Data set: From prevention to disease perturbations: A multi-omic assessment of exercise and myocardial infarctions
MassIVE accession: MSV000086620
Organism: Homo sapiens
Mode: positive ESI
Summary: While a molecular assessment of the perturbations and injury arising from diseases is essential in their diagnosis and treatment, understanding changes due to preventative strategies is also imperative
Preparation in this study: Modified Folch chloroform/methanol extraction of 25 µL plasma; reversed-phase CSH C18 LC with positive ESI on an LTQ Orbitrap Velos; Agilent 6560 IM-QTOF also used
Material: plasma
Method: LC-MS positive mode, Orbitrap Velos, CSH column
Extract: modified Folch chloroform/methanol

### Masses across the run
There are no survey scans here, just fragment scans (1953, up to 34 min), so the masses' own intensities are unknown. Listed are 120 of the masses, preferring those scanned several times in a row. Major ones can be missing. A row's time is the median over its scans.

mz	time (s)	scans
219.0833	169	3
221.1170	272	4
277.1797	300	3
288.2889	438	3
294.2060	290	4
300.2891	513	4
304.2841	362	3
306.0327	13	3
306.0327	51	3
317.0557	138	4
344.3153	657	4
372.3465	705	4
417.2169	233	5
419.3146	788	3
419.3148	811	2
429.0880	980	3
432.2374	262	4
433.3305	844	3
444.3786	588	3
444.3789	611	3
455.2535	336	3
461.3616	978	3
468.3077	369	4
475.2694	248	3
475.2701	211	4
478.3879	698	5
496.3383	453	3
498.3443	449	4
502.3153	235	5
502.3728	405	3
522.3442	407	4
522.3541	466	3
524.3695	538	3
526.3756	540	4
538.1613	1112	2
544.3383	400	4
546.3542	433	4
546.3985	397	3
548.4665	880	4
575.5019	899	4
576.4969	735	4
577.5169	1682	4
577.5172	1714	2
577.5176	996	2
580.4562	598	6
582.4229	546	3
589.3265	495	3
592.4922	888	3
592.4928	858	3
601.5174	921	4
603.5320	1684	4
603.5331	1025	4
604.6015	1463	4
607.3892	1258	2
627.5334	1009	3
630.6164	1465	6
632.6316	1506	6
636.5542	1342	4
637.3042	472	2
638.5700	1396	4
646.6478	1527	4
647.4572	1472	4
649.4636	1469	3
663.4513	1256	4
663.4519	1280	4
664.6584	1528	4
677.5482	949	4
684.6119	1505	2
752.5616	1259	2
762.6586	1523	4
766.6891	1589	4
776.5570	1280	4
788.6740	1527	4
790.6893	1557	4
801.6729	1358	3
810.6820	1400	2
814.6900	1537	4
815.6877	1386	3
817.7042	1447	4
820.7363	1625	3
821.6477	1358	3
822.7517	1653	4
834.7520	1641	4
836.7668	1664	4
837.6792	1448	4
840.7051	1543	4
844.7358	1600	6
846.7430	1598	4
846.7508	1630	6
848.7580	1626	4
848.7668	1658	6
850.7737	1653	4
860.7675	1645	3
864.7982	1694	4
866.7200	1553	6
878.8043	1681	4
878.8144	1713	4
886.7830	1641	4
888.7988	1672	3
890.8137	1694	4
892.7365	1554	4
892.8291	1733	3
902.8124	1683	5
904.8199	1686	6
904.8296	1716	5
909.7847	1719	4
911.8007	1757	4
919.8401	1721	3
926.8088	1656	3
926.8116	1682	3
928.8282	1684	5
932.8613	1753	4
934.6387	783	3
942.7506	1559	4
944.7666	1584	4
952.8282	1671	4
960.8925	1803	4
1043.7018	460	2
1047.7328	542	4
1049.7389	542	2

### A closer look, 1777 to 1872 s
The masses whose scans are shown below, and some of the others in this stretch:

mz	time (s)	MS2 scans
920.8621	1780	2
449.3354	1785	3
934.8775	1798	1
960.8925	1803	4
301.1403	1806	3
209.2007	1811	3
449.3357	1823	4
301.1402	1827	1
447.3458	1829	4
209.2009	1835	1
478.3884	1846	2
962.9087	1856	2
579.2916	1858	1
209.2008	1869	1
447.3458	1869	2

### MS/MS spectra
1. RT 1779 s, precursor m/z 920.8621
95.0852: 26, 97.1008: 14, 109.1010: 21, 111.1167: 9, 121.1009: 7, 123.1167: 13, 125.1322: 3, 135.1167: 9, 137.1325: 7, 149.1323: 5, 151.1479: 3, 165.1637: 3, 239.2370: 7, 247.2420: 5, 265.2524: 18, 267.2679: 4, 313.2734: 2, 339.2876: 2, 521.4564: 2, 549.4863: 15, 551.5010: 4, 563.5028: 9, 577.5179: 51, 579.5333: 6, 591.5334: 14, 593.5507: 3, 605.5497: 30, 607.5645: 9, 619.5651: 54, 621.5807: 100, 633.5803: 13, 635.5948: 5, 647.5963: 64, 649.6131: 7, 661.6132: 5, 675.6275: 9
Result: triacylglycerol; TG 55:1; C58H110O6; [M+NH4]+.
Assigned peaks: 95.0852 C7H11+; 97.1008 C7H13+; 109.1010 C8H13+; 111.1167 C8H15+; 121.1009 C9H13+; 123.1167 C9H15+; 135.1167 C10H15+; 137.1325 C10H17+; 149.1323 C11H17+; 239.2370 C16H31O+; 247.2420 C18H31+; 265.2524 C18H33O+; 549.4863 C35H65O4+; 563.5028 C36H67O4+; 577.5179 C37H69O4+; 579.5333 C37H71O4+; 591.5334 C38H71O4+; 605.5497 C39H73O4+; 607.5645 C39H75O4+; 619.5651 C40H75O4+; 621.5807 C40H77O4+; 633.5803 C41H77O4+; 635.5948 C41H79O4+; 647.5963 C42H79O4+; 649.6131 C42H81O4+; 661.6132 C43H81O4+; 675.6275 C44H83O4+

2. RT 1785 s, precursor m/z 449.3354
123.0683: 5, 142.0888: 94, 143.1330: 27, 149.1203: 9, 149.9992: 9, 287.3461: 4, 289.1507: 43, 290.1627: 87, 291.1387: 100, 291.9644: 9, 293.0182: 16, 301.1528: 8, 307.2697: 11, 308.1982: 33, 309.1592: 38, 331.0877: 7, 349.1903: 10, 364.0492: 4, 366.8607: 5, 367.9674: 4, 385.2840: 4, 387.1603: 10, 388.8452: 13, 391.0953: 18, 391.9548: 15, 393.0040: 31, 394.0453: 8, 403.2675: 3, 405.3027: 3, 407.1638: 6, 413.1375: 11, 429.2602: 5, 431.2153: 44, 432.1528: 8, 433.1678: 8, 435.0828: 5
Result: Ion formula probably C26H45N2O4+. A better scan would help confirm this. Much of the strong signal is not assigned to this ion.

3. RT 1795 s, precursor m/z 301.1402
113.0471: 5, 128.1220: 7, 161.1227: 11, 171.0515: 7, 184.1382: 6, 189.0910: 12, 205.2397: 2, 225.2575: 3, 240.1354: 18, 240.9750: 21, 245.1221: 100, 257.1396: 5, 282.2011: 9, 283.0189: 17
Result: Ion formula probably C16H22NaO4+. A better scan would help confirm this.

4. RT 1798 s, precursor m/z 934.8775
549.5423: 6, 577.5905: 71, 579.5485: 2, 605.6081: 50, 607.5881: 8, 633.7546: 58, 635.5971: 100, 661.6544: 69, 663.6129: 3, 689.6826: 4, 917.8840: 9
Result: Ion formula C59H116NO6+; adduct and structure open. Likely class: Glycerolipids.
Assigned peaks: 577.5905 C39H77O2+; 635.5971 C41H79O4+

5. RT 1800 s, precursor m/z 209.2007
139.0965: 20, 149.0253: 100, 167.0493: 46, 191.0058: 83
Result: Ion formula C13H25N2+; adduct and structure open. A better scan would help confirm this. Much of the strong signal is not assigned to this ion.

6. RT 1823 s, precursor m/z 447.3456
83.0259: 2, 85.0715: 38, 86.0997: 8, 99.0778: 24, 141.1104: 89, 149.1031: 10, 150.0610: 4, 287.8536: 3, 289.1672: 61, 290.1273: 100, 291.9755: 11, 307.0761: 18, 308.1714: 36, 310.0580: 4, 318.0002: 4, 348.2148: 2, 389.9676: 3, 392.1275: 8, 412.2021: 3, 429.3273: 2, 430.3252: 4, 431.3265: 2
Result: Ion formula probably C28H47O4+. A better scan would help confirm this. Much of the strong signal is not assigned to this ion.

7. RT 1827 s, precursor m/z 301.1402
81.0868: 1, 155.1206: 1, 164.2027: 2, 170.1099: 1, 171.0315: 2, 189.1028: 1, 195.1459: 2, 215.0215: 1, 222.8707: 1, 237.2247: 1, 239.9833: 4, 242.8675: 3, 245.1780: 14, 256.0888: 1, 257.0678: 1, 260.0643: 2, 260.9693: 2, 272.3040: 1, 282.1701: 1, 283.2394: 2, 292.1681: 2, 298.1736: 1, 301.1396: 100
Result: Ion formula probably C16H22NaO4+. A better scan would help confirm this.

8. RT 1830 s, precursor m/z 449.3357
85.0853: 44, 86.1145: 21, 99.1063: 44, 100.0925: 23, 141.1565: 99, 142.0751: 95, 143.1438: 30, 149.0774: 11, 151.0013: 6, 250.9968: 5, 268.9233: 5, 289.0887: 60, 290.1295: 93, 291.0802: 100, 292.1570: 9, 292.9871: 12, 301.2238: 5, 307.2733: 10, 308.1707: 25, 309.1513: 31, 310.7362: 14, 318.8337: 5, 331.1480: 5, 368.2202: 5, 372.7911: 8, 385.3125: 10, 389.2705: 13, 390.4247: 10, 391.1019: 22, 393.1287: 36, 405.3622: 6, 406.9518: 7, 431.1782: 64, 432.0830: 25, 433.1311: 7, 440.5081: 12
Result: Ion formula probably C26H45N2O4+. A better scan would help confirm this. Much of the strong signal is not assigned to this ion.

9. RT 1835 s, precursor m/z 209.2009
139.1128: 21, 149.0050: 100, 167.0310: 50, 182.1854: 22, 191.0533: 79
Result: Reads as siloxane background ion. A better scan would help confirm this.

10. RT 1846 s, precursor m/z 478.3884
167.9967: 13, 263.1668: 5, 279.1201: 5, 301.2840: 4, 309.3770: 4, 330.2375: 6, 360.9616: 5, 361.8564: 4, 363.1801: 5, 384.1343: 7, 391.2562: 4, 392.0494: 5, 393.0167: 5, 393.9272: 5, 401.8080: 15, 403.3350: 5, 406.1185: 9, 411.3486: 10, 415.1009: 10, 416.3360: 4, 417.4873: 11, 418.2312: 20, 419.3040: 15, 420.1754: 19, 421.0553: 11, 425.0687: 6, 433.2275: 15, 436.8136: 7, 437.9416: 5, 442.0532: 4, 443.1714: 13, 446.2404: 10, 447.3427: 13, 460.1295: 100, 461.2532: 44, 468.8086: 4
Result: Ion formula probably C29H52NO4+. A better scan would help confirm this. Much of the strong signal is not assigned to this ion.

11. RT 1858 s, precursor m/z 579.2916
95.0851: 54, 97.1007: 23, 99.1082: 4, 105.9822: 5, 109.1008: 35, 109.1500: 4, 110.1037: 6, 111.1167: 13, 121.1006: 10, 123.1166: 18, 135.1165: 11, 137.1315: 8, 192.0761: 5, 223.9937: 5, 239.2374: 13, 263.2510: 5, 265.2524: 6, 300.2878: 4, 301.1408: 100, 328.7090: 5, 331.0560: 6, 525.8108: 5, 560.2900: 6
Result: Ion formula probably C32H44NaO8+.
Assigned peaks: 95.0851 C7H11+; 97.1007 C7H13+; 109.1008 C8H13+; 111.1167 C8H15+; 121.1006 C9H13+; 123.1166 C9H15+; 135.1165 C10H15+; 137.1315 C10H17+; 239.2374 C16H31O+; 265.2524 C18H33O+; 301.1408 C16H22NaO4+

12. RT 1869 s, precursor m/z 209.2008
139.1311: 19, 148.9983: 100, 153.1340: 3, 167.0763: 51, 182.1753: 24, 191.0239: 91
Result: Reads as siloxane background ion. A better scan would help confirm this.

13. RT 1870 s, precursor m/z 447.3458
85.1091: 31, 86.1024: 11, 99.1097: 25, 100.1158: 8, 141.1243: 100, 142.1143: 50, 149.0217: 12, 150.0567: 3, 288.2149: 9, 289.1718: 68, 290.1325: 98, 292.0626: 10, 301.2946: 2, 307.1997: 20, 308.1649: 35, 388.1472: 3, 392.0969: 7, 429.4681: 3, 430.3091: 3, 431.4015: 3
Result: Ion formula probably C28H47O4+. Much of the strong signal is not assigned to this ion.

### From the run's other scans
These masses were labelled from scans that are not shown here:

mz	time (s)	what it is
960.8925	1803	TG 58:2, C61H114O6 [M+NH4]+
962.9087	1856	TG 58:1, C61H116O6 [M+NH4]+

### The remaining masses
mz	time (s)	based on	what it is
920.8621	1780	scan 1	TG 55:1, C58H110O6 [M+NH4]+
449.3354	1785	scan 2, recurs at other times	tentatively C26H45N2O4+ (the spectrum may be mixed) (perhaps background, or a peak's tail)
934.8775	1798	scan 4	C59H116NO6+
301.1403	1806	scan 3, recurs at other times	tentatively C16H22NaO4+ (perhaps background, or a peak's tail)
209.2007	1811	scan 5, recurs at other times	probably C13H25N2+ (the spectrum may be mixed) (perhaps background, or a peak's tail)
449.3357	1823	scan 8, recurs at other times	tentatively C26H45N2O4+ (the spectrum may be mixed) (perhaps background, or a peak's tail)
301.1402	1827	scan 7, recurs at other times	tentatively C16H22NaO4+ (perhaps background, or a peak's tail)
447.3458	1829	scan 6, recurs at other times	tentatively C28H47O4+ (the spectrum may be mixed) (perhaps background, or a peak's tail)
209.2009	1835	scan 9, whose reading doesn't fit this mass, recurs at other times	unknown (perhaps background, or a peak's tail)
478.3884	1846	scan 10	tentatively C29H52NO4+ (the spectrum may be mixed)
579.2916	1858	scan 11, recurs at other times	tentatively C32H44NaO8+ (perhaps background, or a peak's tail)
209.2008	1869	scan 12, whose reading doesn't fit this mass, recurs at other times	unknown (perhaps background, or a peak's tail)
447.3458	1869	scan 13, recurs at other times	tentatively C28H47O4+ (the spectrum may be mixed) (perhaps background, or a peak's tail)